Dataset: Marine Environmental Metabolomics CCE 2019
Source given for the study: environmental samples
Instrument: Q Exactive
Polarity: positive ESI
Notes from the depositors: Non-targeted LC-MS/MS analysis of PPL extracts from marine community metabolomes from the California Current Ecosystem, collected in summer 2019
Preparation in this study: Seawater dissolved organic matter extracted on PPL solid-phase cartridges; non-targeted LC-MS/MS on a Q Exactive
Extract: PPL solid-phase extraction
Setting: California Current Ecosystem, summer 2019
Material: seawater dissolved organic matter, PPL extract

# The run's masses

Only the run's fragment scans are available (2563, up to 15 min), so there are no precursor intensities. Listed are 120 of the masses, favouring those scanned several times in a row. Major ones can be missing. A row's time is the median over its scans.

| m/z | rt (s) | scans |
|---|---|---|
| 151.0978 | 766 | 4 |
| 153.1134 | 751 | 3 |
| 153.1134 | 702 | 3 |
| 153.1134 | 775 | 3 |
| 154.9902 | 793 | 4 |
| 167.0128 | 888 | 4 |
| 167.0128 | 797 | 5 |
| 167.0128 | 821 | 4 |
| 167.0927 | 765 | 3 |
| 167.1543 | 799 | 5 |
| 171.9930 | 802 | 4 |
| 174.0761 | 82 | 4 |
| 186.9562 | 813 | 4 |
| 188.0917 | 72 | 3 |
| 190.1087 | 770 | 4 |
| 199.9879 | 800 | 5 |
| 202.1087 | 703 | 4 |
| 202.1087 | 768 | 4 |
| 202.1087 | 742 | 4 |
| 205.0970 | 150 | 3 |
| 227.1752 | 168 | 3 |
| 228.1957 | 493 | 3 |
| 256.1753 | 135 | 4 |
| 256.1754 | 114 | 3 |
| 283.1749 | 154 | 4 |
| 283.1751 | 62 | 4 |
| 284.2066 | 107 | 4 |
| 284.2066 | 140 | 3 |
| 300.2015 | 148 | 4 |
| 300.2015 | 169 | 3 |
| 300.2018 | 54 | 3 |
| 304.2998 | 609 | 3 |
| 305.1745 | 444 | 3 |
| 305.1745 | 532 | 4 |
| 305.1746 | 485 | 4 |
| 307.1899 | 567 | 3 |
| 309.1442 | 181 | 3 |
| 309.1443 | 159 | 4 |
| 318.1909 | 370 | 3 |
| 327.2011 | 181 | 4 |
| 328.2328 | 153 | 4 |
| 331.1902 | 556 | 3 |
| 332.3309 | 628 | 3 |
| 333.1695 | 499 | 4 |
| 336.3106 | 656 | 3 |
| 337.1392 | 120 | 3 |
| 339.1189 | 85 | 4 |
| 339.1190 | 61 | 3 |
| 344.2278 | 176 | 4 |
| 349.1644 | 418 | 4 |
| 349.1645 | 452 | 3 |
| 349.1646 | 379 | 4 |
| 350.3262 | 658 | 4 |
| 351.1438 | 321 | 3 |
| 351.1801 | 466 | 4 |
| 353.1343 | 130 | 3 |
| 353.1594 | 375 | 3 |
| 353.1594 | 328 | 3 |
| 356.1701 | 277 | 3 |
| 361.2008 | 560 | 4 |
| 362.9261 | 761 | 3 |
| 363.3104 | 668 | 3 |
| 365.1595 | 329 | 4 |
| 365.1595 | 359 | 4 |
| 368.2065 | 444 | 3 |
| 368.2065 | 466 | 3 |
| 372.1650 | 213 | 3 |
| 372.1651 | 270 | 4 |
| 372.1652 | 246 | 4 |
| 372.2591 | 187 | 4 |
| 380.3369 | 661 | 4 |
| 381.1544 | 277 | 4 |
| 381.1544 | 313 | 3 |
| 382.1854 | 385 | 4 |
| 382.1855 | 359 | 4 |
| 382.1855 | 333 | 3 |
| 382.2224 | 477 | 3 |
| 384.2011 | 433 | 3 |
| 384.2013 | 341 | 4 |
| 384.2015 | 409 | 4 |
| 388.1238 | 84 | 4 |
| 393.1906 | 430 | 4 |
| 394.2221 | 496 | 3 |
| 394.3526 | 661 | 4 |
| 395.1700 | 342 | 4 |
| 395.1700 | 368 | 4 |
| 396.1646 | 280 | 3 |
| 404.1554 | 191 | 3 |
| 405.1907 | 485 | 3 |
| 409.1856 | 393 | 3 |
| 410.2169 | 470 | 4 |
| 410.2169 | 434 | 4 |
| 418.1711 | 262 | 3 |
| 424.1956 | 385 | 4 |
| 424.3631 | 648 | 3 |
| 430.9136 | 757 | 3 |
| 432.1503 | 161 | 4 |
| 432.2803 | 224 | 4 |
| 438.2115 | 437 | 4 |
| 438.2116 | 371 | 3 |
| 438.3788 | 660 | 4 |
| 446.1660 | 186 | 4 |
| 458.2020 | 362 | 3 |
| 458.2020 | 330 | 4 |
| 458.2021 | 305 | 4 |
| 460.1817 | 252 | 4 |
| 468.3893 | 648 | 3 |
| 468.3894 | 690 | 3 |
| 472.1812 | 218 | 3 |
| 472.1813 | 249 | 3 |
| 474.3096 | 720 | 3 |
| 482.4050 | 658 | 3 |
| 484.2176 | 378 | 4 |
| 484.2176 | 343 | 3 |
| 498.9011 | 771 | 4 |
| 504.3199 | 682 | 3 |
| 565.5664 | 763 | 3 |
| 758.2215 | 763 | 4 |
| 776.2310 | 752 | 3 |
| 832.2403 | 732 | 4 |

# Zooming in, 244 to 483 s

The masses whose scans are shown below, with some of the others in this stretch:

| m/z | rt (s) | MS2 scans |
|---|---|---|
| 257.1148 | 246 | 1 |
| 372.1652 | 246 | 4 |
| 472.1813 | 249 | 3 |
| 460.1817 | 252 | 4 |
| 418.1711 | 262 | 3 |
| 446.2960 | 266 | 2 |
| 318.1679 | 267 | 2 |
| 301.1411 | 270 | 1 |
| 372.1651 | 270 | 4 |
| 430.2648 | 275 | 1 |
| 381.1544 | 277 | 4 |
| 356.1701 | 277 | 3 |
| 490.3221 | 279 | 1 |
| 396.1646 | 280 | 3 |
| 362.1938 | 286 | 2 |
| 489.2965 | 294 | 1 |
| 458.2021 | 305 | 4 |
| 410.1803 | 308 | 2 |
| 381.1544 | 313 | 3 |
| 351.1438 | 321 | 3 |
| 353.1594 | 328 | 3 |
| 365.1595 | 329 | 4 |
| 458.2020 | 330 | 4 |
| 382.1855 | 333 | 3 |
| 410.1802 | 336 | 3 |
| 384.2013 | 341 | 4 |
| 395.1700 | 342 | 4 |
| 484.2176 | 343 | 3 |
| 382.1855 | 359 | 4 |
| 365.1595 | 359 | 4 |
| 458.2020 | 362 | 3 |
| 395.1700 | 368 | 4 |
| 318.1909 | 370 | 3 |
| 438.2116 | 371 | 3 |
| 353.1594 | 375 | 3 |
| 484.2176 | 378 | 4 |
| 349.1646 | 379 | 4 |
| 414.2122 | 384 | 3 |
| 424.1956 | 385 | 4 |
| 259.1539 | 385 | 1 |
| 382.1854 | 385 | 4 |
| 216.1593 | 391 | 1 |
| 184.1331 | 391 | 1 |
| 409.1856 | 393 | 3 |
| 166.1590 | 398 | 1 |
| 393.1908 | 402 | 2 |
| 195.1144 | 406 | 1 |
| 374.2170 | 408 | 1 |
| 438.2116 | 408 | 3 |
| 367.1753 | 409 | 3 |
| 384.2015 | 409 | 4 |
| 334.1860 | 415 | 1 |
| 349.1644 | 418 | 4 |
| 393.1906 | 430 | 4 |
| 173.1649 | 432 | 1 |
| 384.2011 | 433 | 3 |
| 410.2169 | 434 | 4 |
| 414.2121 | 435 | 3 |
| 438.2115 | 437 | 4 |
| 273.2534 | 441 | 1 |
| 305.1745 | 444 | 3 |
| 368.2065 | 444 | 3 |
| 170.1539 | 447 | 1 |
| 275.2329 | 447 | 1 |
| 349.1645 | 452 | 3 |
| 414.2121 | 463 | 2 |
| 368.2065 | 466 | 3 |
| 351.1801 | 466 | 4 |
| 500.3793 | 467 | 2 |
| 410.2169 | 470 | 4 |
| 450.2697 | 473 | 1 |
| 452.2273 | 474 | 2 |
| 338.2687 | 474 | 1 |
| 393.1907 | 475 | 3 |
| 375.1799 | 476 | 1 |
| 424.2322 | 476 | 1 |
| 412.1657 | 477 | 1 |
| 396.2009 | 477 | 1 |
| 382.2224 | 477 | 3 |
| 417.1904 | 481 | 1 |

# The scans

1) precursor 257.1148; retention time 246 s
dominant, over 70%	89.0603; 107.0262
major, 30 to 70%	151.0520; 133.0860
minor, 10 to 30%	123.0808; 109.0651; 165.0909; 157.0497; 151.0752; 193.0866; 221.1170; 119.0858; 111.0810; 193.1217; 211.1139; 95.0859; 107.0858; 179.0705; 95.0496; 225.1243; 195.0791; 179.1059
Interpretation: Tentatively 2-[2-[2-[2-(2-chloroethoxy)ethoxy]ethoxy]ethoxy]ethanol, OCCOCCOCCOCCOCCCl (C10H21ClO5, [M+H]+).
Annotated peaks: 195.0791: C8H16ClO3+ (C2H6O2 lost); 151.0520: C6H12ClO2+; 133.0860: C6H13O3+; 123.0808: C8H11O+; 119.0858: C9H11+; 111.0810: C7H11O+; 109.0651: C7H9O+; 107.0858: C8H11+; 107.0262: C4H8ClO+; 95.0859: C7H11+; 95.0496: C6H7O+; 89.0603: C4H9O2+
Candidates for C10H21ClO5 [M+H]+, with the chance of each: 2-[2-[2-[2-(2-chloroethoxy)ethoxy]ethoxy]ethoxy]ethanol, OCCOCCOCCOCCOCCCl: 0.52; something else: 0.48

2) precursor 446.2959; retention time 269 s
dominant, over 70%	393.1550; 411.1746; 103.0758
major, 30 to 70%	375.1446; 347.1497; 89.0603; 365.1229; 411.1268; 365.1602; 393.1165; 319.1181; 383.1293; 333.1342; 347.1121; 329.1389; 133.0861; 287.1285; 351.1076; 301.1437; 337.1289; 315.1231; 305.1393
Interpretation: Ion C19H44NO10+, likely [M+NH4]+ of C19H40O10; structure open. Much of the strong signal is not assigned to this ion.

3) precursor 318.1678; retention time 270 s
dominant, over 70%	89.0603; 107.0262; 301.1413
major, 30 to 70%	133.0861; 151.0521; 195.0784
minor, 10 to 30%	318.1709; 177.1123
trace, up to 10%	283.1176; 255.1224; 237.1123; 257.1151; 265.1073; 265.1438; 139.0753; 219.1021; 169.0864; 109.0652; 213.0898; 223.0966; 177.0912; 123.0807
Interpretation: Tentatively OCCOCCOCCOCCOCCOCCCl (C12H25ClO6, [M+NH4]+).
Annotated peaks: 318.1709: C12H29ClNO6+ (precursor); 301.1413: C12H26ClO6+ (NH3 lost); 151.0521: C6H12ClO2+; 133.0861: C6H13O3+; 107.0262: C4H8ClO+; 89.0603: C4H9O2+
Candidates for C12H25ClO6 [M+NH4]+, with the chance of each: OCCOCCOCCOCCOCCOCCCl: 0.56; something else: 0.44

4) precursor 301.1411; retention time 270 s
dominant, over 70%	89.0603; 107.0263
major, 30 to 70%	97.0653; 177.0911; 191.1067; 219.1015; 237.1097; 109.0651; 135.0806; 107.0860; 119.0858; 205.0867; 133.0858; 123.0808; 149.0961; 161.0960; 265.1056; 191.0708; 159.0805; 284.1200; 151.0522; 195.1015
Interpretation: Appears at about the same time as scan 3, and the two masses fit one molecule, C12H25ClO6, as [M+NH4]+ there and [M+H]+ here. That would make the ion C12H26ClO6+.
Annotated peaks: 161.0960: C11H13O+; 151.0522: C6H12ClO2+; 149.0961: C10H13O+; 135.0806: C9H11O+; 133.0858: C6H13O3+; 123.0808: C8H11O+; 119.0858: C9H11+; 109.0651: C7H9O+; 107.0860: C8H11+; 107.0263: C4H8ClO+; 97.0653: C6H9O+; 89.0603: C4H9O2+
Candidates for C12H25ClO6 [M+H]+, with the chance of each: OCCOCCOCCOCCOCCOCCCl: 0.39; something else: 0.61

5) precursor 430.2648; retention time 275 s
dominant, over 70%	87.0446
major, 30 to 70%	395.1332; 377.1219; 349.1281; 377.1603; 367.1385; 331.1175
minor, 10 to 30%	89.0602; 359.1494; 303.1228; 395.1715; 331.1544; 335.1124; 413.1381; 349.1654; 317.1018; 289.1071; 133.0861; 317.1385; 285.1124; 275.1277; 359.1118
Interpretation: Ion C18H40NO10+, likely [M+NH4]+ of C18H36O10; structure open. Much of the strong signal is not assigned to this ion.

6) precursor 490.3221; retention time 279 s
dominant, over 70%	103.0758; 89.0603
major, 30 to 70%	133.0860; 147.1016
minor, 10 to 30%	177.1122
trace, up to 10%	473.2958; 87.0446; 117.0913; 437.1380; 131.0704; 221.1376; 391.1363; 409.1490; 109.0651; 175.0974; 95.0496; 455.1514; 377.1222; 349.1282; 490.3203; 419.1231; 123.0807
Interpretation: Likely COCCOCCOCCOCCOCCOCCOCCOCCOCCOCCO (C21H44O11, [M+NH4]+). Class: Organooxygen compounds.
Annotated peaks: 490.3203: C21H48NO11+ (precursor); 473.2958: C21H45O11+ (NH3 lost); 177.1122: C8H17O4+; 147.1016: C7H15O3+; 133.0860: C6H13O3+; 103.0758: C5H11O2+; 89.0603: C4H9O2+; 87.0446: C4H7O2+
Candidates for C21H44O11 [M+NH4]+, with the chance of each: COCCOCCOCCOCCOCCOCCOCCOCCOCCOCCO: 0.75; something else: 0.25

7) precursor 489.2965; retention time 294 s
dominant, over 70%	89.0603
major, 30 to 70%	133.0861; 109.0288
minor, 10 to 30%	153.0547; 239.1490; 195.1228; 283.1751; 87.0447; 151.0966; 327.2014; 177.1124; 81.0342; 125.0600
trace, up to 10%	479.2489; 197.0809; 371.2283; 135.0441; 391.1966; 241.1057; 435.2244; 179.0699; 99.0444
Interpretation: By mass alone: 153.0547 C8H9O3+, 151.0966 C6H15O4+, 133.0861 C6H13O3+, 125.0600 C7H9O2+, 109.0288 C6H5O2+, 89.0603 C4H9O2+, 87.0447 C4H7O2+. Possible markers: 133.0861 (polyethylene glycol unit), 89.0603 (polyethylene glycol unit). Candidate ion formulas, none certain: C25H46O7P+ 0.16. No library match.

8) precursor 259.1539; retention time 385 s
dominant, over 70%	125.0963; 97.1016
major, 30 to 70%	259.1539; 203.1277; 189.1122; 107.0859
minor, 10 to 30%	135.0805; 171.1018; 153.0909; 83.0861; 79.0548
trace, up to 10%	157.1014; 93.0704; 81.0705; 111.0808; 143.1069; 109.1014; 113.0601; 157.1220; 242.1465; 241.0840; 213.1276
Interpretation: Composition C13H23O5+; not identified further.
Annotated peaks: 259.1539: C13H23O5+ (precursor); 203.1277: C10H19O4+ (C3H4O lost); 189.1122: C9H17O4+ (C4H6O lost); 171.1018: C9H15O3+ (C4H8O2 lost); 157.1220: C9H17O2+; 157.1014: C12H13+; 153.0909: C9H13O2+; 143.1069: C8H15O2+; 135.0805: C9H11O+; 125.0963: C8H13O+; 113.0601: C6H9O2+; 111.0808: C7H11O+; 109.1014: C8H13+; 107.0859: C8H11+; 97.1016: C7H13+; 93.0704: C7H9+; 83.0861: C6H11+; 81.0705: C6H9+; 79.0548: C6H7+

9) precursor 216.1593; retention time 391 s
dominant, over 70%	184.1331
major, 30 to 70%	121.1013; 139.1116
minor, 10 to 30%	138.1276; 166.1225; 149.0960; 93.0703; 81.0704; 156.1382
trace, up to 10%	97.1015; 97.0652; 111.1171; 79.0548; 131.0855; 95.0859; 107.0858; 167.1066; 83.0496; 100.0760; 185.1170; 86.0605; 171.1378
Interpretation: Ion C11H22NO3+, likely [M+H]+ of C11H21NO3; structure open. Class: Fatty Acyls.
Annotated peaks: 184.1331: C10H18NO2+ (CH4O lost); 167.1066: C10H15O2+; 166.1225: C10H16NO+; 156.1382: C9H18NO+ (C2H4O2 lost); 149.0960: C10H13O+; 139.1116: C9H15O+ (C2H7NO2 lost); 138.1276: C9H16N+ (C2H6O3 lost); 131.0855: C10H11+; 121.1013: C9H13+; 111.1171: C8H15+; 107.0858: C8H11+; 97.1015: C7H13+; 97.0652: C6H9O+; 95.0859: C7H11+; 93.0703: C7H9+; 81.0704: C6H9+; 79.0548: C6H7+

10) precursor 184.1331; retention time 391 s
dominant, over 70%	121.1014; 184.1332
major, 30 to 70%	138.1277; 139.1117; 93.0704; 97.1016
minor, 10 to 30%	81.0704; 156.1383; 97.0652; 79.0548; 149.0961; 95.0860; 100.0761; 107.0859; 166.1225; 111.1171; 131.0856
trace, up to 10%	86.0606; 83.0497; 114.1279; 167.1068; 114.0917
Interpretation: Level 3: related to the [M+H-H2O]+ ion of Sebacic acid, O=C(O)CCCCCCCCC(=O)O, with +HN -O (-0.9840 Da). Ion formula C10H18NO2+. Treat the relationship as a lead only.
Annotated peaks: 184.1332: C10H18NO2+ (precursor); 167.1068: C10H15O2+ (NH3 lost); 166.1225: C10H16NO+ (H2O lost); 156.1383: C9H18NO+ (CO lost); 149.0961: C10H13O+ (H2O + NH3 lost); 139.1117: C9H15O+ (CH3NO lost); 138.1277: C9H16N+ (CH2O2 lost); 131.0856: C10H11+ (2 H2O + NH3 lost); 121.1014: C9H13+ (CH5NO2 lost); 111.1171: C8H15+ (C2H3NO2 lost); 107.0859: C8H11+ (C2H7NO2 lost); 97.1016: C7H13+ (C3H5NO2 lost); 97.0652: C6H9O+ (C4H9NO lost); 95.0860: C7H11+ (C3H7NO2 lost); 93.0704: C7H9+ (C3H9NO2 lost); 83.0497: C5H7O+; 81.0704: C6H9+; 79.0548: C6H7+

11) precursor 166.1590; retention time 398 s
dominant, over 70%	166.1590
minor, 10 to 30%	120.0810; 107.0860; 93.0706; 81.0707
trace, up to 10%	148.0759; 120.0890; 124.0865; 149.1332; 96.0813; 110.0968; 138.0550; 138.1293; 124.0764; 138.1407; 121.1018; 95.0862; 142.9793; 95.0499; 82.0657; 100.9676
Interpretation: Composition C11H20N+; not identified further. Possibly formed in the source.
Annotated peaks: 166.1590: C11H20N+ (precursor); 149.1332: C11H17+ (NH3 lost); 121.1018: C9H13+ (C2H7N lost); 110.0968: C7H12N+ (C4H8 lost); 107.0860: C8H11+ (C3H9N lost); 96.0813: C6H10N+ (C5H10 lost); 95.0862: C7H11+ (C4H9N lost); 93.0706: C7H9+ (C4H11N lost); 82.0657: C5H8N+ (C6H12 lost); 81.0707: C6H9+ (C5H11N lost)

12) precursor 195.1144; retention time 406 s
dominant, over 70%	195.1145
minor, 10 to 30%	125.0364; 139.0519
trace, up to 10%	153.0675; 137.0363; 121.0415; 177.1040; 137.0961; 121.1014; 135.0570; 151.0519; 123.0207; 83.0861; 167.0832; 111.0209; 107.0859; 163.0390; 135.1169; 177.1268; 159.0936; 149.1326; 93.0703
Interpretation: [M+H]+ of C8H19O3P; a weak lead is Octylphosphonic acid, CCCCCCCCP(=O)(O)O or something close to it. Class: Organic phosphonic acids and derivatives.
Annotated peaks: 195.1145: C8H20O3P+ (precursor); 167.0832: C6H16O3P+ (C2H4 lost); 153.0675: C5H14O3P+ (C3H6 lost); 151.0519: C5H12O3P+ (C3H8 lost); 139.0519: C4H12O3P+ (C4H8 lost); 137.0363: C4H10O3P+ (C4H10 lost); 125.0364: C3H10O3P+ (C5H10 lost); 123.0207: C3H8O3P+ (C5H12 lost); 111.0209: C2H8O3P+ (C6H12 lost); 107.0859: C8H11+; 93.0703: C7H9+; 83.0861: C6H11+
Candidates for C8H19O3P [M+H]+, with the chance of each: Octylphosphonic acid, CCCCCCCCP(=O)(O)O: 0.43; something else: 0.57

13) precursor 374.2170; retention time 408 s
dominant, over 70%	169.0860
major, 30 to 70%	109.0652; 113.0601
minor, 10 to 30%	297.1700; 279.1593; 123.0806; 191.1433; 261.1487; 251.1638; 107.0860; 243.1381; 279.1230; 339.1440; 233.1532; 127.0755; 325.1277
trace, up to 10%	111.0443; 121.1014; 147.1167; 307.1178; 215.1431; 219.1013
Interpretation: Composition C18H32NO7+; not identified further.
Annotated peaks: 297.1700: C16H25O5+ (C2H7NO2 lost); 279.1593: C16H23O4+; 279.1230: C15H19O5+; 261.1487: C16H21O3+; 251.1638: C15H23O3+; 243.1381: C16H19O2+; 233.1532: C15H21O2+; 215.1431: C15H19O+; 191.1433: C13H19O+; 169.0860: C9H13O3+; 147.1167: C11H15+; 127.0755: C7H11O2+; 123.0806: C8H11O+; 121.1014: C9H13+; 113.0601: C6H9O2+; 111.0443: C6H7O2+; 109.0652: C7H9O+; 107.0860: C8H11+

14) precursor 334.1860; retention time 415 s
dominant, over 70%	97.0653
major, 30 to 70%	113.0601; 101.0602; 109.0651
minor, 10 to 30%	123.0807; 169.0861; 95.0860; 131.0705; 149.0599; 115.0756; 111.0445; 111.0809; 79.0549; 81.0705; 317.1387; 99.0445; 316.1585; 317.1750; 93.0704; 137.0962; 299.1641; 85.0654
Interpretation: Ion C15H28NO7+, likely [M+NH4]+ of C15H24O7; structure open.
Annotated peaks: 169.0861: C9H13O3+; 149.0599: C9H9O2+; 137.0962: C9H13O+; 131.0705: C6H11O3+; 123.0807: C8H11O+; 115.0756: C6H11O2+; 113.0601: C6H9O2+; 111.0809: C7H11O+; 111.0445: C6H7O2+; 109.0651: C7H9O+; 101.0602: C5H9O2+; 99.0445: C5H7O2+; 97.0653: C6H9O+; 95.0860: C7H11+; 93.0704: C7H9+; 85.0654: C5H9O+; 81.0705: C6H9+; 79.0549: C6H7+
Candidates for C15H24O7 [M+NH4]+, with the chance of each: CC1(C)OCC(C2OC(C)(C)OC2C2OC(C)(C)OC2=O)O1: 0.11; something else: 0.89

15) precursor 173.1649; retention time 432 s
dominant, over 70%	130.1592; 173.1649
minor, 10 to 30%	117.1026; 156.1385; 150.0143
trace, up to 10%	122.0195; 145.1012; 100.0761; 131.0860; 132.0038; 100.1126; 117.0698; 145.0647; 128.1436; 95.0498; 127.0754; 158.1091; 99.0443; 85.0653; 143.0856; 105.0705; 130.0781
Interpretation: Ion C9H21N2O+, likely [M+H]+ of C9H20N2O; structure open. Class: Organic carbonic acids and derivatives.
Annotated peaks: 173.1649: C9H21N2O+ (precursor); 156.1385: C9H18NO+ (NH3 lost); 130.1592: C8H20N+ (HNCO lost); 117.1026: C5H13N2O+ (C4H8 lost); 100.0761: C5H10NO+ (C4H11N lost)
Candidates for C9H20N2O [M+H]+, with the chance of each: 1,1-dibutylurea, CCCCN(CCCC)C(N)=O: 0.37; something else: 0.63

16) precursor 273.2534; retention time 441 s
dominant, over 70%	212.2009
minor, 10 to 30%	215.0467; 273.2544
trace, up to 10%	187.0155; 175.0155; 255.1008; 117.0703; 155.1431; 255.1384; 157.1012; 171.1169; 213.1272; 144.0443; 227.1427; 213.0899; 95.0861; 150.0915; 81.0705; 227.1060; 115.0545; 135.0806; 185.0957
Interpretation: Best ion formula, uncertain: C15H33N2O2+. This spectrum alone may not be enough to confirm it.
Annotated peaks: 273.2544: C15H33N2O2+ (precursor); 212.2009: C13H26NO+ (C2H7NO lost)

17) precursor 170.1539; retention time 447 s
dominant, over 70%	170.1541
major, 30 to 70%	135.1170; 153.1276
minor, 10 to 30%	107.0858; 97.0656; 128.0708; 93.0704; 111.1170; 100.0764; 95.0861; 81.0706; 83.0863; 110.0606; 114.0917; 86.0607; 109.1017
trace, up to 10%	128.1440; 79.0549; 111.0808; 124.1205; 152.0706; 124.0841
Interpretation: Composition C10H20NO+; not identified further.
Annotated peaks: 170.1541: C10H20NO+ (precursor); 153.1276: C10H17O+ (NH3 lost); 135.1170: C10H15+ (H2O + NH3 lost); 128.1440: C8H18N+ (C2H2O lost); 114.0917: C6H12NO+ (C4H8 lost); 111.1170: C8H15+ (C2H5NO lost); 111.0808: C7H11O+ (C3H9N lost); 109.1017: C8H13+ (C2H7NO lost); 107.0858: C8H11+; 100.0764: C5H10NO+ (C5H10 lost); 97.0656: C6H9O+ (C4H11N lost); 95.0861: C7H11+ (C3H9NO lost); 93.0704: C7H9+; 86.0607: C4H8NO+ (C6H12 lost); 83.0863: C6H11+ (C4H9NO lost); 81.0706: C6H9+ (C4H11NO lost); 79.0549: C6H7+

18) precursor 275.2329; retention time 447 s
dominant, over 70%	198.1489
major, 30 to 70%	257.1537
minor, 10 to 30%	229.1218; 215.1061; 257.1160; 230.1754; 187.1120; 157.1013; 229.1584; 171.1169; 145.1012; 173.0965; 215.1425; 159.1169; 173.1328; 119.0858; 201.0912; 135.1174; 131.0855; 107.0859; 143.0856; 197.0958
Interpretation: Best ion formula, uncertain: C14H31N2O3+. This ion alone may not settle the call. Much of the strong signal is not assigned to this ion.

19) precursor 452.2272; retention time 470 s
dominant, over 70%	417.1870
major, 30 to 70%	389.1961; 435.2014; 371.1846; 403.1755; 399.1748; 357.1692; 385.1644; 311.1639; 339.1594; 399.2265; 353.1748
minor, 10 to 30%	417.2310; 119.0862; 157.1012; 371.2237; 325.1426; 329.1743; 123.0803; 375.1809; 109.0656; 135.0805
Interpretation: Composition C23H34NO8+; not identified further.
Annotated peaks: 435.2014: C23H31O8+ (NH3 lost); 403.1755: C22H27O7+; 399.2265: C20H33NO7+•; 389.1961: C22H29O6+ (CH5NO2 lost); 385.1644: C22H25O6+; 375.1809: C21H27O6+ (C2H7NO2 lost); 353.1748: C22H25O4+; 339.1594: C21H23O4+; 157.1012: C12H13+; 135.0805: C9H11O+; 123.0803: C8H11O+; 119.0862: C9H11+; 109.0656: C7H9O+

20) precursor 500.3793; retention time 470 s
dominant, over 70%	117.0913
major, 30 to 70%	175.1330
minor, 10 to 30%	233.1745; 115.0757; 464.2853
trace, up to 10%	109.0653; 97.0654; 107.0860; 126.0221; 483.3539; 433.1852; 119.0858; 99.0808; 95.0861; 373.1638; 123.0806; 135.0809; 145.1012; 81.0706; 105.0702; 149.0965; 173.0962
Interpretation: Likely PPG (8), CC(O)COC(C)COC(C)COC(C)COC(C)COC(C)COC(C)COC(C)CO (C24H50O9, [M+NH4]+). Class: Organooxygen compounds.
Annotated peaks: 483.3539: C24H51O9+ (NH3 lost); 233.1745: C12H25O4+; 175.1330: C9H19O3+; 173.0962: C12H13O+; 149.0965: C10H13O+; 145.1012: C11H13+; 135.0809: C9H11O+; 123.0806: C8H11O+; 119.0858: C9H11+; 117.0913: C6H13O2+; 115.0757: C6H11O2+; 109.0653: C7H9O+; 107.0860: C8H11+; 105.0702: C8H9+; 99.0808: C6H11O+; 97.0654: C6H9O+; 95.0861: C7H11+; 81.0706: C6H9+
Candidates for C24H50O9 [M+NH4]+, with the chance of each: PPG (8), CC(O)COC(C)COC(C)COC(C)COC(C)COC(C)COC(C)COC(C)CO: 0.72; OCCCOCCCOCCCOCCCOCCCOCCCOCCCOCCCO: 0.05; CC(O)COC(C)COC(C)COC(C)COCC(C)OCC(C)OCC(C)OCC(C)O: 0.04; something else: 0.19

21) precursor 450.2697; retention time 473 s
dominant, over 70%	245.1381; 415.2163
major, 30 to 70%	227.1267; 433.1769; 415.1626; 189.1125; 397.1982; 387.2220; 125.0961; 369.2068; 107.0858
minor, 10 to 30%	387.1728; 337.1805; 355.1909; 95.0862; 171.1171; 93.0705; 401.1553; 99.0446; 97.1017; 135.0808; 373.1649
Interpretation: Best ion formula, uncertain: C21H40NO9+.
Annotated peaks: 245.1381: C12H21O5+; 189.1125: C9H17O4+; 171.1171: C13H15+; 135.0808: C9H11O+; 125.0961: C8H13O+; 107.0858: C8H11+; 99.0446: C5H7O2+; 97.1017: C7H13+; 95.0862: C7H11+; 93.0705: C7H9+

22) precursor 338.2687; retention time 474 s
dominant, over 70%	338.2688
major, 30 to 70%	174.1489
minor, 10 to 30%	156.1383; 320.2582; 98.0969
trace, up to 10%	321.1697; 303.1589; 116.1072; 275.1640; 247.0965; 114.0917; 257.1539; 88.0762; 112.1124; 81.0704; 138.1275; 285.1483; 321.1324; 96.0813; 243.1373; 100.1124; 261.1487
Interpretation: Ion C20H36NO3+, likely [M+H]+ of C20H35NO3; structure open.
Annotated peaks: 338.2688: C20H36NO3+ (precursor); 174.1489: C9H20NO2+; 156.1383: C9H18NO+; 138.1275: C9H16N+; 116.1072: C6H14NO+; 114.0917: C6H12NO+; 112.1124: C7H14N+; 98.0969: C6H12N+; 96.0813: C6H10N+; 88.0762: C4H10NO+; 81.0704: C6H9+

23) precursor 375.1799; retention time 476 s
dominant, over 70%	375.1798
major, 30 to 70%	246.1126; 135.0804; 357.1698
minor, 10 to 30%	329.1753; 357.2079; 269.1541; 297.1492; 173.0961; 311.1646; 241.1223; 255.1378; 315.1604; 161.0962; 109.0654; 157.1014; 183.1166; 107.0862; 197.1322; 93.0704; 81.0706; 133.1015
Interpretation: Composition C21H27O6+; not identified further. Class: Prenol lipids.
Annotated peaks: 375.1798: C21H27O6+ (precursor); 357.1698: C21H25O5+ (H2O lost); 329.1753: C20H25O4+ (CH2O2 lost); 315.1604: C19H23O4+ (C2H4O2 lost); 311.1646: C20H23O3+ (CH2O2 + H2O lost); 297.1492: C19H21O3+ (C2H6O3 lost); 269.1541: C18H21O2+; 255.1378: C17H19O2+; 241.1223: C16H17O2+; 197.1322: C15H17+; 183.1166: C14H15+; 173.0961: C12H13O+; 161.0962: C11H13O+; 157.1014: C12H13+; 135.0804: C9H11O+; 133.1015: C10H13+; 109.0654: C7H9O+; 107.0862: C8H11+; 93.0704: C7H9+; 81.0706: C6H9+

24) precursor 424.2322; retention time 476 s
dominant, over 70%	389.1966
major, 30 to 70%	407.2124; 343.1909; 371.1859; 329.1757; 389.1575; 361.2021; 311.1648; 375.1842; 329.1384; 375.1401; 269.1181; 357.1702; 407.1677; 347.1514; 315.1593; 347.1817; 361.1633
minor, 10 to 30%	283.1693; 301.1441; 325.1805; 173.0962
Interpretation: Ion C22H34NO7+, likely [M+NH4]+ of C22H30O7; structure open.
Annotated peaks: 389.1966: C22H29O6+ (H2O + NH3 lost); 371.1859: C22H27O5+ (2 H2O + NH3 lost); 361.2021: C21H29O5+ (CH5NO2 lost); 357.1702: C21H25O5+; 343.1909: C21H27O4+; 329.1757: C20H25O4+; 329.1384: C19H21O5+; 325.1805: C21H25O3+; 315.1593: C19H23O4+; 311.1648: C20H23O3+; 283.1693: C19H23O2+; 173.0962: C12H13O+

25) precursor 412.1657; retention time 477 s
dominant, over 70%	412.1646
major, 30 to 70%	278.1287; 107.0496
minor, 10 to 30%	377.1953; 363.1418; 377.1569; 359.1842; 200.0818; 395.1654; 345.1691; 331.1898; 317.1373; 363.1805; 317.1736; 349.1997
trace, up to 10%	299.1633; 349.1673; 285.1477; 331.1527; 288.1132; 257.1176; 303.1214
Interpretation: Best ion formula, uncertain: C25H22N3O3+. A better scan would help confirm this.

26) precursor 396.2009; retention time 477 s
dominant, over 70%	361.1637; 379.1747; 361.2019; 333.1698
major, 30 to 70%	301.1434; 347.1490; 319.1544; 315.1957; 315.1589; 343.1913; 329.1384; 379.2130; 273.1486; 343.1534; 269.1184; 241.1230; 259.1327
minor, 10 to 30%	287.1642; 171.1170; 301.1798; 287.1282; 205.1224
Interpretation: Ion C20H30NO7+, likely [M+NH4]+ of C20H26O7; structure open.
Annotated peaks: 347.1490: C19H23O6+; 333.1698: C19H25O5+ (CH5NO2 lost); 329.1384: C19H21O5+; 319.1544: C18H23O5+ (C2H7NO2 lost); 315.1589: C19H23O4+; 301.1798: C19H25O3+ (CH5NO4 lost); 301.1434: C18H21O4+; 287.1642: C18H23O3+; 287.1282: C17H19O4+; 273.1486: C17H21O3+; 269.1184: C17H17O3+; 259.1327: C16H19O3+; 205.1224: C13H17O2+; 171.1170: C13H15+

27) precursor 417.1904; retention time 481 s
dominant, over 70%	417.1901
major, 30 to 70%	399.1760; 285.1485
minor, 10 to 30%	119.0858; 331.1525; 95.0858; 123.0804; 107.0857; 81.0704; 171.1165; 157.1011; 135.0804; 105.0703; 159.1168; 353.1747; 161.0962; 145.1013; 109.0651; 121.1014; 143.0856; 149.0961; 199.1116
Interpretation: Composition C23H29O7+; not identified further.
Annotated peaks: 417.1901: C23H29O7+ (precursor); 353.1747: C22H25O4+ (CH2O2 + H2O lost); 285.1485: C18H21O3+; 199.1116: C14H15O+; 171.1165: C13H15+; 161.0962: C11H13O+; 159.1168: C12H15+; 157.1011: C12H13+; 149.0961: C10H13O+; 145.1013: C11H13+; 143.0856: C11H11+; 135.0804: C9H11O+; 123.0804: C8H11O+; 121.1014: C9H13+; 119.0858: C9H11+; 109.0651: C7H9O+; 107.0857: C8H11+; 105.0703: C8H9+; 95.0858: C7H11+; 81.0704: C6H9+

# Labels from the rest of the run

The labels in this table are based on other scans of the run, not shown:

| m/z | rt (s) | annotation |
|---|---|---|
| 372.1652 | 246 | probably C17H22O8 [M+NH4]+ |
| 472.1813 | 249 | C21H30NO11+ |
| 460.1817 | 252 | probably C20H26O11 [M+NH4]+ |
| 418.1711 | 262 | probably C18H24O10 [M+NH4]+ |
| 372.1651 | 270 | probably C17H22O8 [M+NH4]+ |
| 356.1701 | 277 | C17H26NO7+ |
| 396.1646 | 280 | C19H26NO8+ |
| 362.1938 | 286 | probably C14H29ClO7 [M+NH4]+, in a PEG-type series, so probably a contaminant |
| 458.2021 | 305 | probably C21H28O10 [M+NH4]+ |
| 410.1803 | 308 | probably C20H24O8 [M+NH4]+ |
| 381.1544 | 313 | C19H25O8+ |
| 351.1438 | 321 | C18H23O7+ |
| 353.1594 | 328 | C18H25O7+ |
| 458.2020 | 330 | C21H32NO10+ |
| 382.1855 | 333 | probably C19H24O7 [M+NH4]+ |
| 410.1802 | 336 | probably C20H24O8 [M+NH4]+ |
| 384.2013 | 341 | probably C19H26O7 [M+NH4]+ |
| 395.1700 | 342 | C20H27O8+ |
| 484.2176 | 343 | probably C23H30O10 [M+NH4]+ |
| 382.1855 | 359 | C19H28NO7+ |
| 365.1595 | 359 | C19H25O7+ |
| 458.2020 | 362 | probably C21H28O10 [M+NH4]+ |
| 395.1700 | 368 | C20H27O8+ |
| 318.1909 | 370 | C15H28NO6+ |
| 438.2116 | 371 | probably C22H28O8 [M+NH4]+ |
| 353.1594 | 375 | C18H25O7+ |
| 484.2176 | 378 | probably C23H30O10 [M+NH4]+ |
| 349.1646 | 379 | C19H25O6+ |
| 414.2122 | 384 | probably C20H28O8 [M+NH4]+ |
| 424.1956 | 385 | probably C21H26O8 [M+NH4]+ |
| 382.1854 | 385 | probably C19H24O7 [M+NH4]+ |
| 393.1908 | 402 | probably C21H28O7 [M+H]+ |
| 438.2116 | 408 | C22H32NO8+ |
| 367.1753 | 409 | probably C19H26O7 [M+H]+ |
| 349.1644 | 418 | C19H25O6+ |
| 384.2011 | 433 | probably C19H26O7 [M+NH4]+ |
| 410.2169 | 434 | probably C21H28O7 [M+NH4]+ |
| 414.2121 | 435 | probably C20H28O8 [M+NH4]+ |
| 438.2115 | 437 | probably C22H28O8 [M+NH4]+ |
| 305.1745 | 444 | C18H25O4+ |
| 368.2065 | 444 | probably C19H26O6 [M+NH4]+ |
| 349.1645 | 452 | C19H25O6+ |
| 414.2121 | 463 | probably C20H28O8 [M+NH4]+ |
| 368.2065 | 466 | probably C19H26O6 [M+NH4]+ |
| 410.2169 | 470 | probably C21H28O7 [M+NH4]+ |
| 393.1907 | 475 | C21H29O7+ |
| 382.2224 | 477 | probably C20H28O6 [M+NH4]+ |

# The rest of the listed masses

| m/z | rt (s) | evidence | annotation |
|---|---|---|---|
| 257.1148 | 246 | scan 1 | tentatively 2-[2-[2-[2-(2-chloroethoxy)ethoxy]ethoxy]ethoxy]ethanol, C10H21ClO5 [M+H]+, usually a lab contaminant |
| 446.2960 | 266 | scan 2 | probably C19H40O10 [M+NH4]+ (the spectrum may be mixed), in a PEG-type series, so probably a contaminant |
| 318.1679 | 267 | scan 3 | tentatively OCCOCCOCCOCCOCCOCCCl, C12H25ClO6 [M+NH4]+, usually a lab contaminant |
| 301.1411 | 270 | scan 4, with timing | probably [M+H]+ of the molecule that gives 318.1679 (tentatively OCCOCCOCCOCCOCCOCCCl), usually a lab contaminant |
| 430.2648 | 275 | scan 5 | probably C18H36O10 [M+NH4]+ (the spectrum may be mixed) |
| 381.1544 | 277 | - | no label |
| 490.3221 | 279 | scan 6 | likely COCCOCCOCCOCCOCCOCCOCCOCCOCCOCCO, C21H44O11 [M+NH4]+, usually a lab contaminant |
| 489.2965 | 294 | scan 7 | no label |
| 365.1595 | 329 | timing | probably [M+H]+ of the molecule that gives 382.1855 (C19H24O7) |
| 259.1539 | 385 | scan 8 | C13H23O5+ |
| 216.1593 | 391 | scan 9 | probably C11H21NO3 [M+H]+ |
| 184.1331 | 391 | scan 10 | C10H18NO2+ |
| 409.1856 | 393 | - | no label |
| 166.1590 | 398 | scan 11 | C11H20N+ |
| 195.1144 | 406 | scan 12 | tentatively Octylphosphonic acid or an isomer, C8H19O3P [M+H]+, usually a lab contaminant |
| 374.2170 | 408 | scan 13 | C18H32NO7+ |
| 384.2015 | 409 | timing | probably [M+NH4]+ of the molecule that gives 367.1753 (C19H26O7) |
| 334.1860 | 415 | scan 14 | probably C15H24O7 [M+NH4]+ |
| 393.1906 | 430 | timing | probably [M+H]+ of the molecule that gives 410.2169 (C21H28O7) |
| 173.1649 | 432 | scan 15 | probably C9H20N2O [M+H]+ |
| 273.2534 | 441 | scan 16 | tentatively C15H33N2O2+ |
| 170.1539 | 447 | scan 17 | C10H20NO+ |
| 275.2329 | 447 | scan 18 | tentatively C14H31N2O3+ (the spectrum may be mixed) |
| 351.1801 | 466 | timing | probably [M+H]+ of the molecule that gives 368.2065 (C19H26O6) |
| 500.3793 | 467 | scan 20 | likely PPG (8), C24H50O9 [M+NH4]+, usually a lab contaminant |
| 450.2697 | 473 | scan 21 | tentatively C21H40NO9+ |
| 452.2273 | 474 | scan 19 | C23H34NO8+ |
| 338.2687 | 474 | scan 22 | probably C20H35NO3 [M+H]+ |
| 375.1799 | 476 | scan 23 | C21H27O6+ |
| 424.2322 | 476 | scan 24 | probably C22H30O7 [M+NH4]+ |
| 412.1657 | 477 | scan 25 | tentatively C25H22N3O3+ |
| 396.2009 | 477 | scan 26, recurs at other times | probably C20H26O7 [M+NH4]+ (perhaps background, or a peak's tail) |
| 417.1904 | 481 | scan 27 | C23H29O7+ |

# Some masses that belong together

- At 267 s, 2 masses probably come from one molecule, tentatively OCCOCCOCCOCCOCCOCCCl (C12H25ClO6), usually a lab contaminant: 318.1679 [M+NH4]+ and 301.1411 [M+H]+.
- At 333 s, 2 masses probably come from one molecule, C19H24O7: 382.1855 [M+NH4]+ and 365.1595 [M+H]+.
- At 409 s, 2 masses probably come from one molecule, C19H26O7: 367.1753 [M+H]+ and 384.2015 [M+NH4]+.
- At 434 s, 2 masses probably come from one molecule, C21H28O7: 410.2169 [M+NH4]+ and 393.1906 [M+H]+.
- At 466 s, 2 masses probably come from one molecule, C19H26O6: 368.2065 [M+NH4]+ and 351.1801 [M+H]+.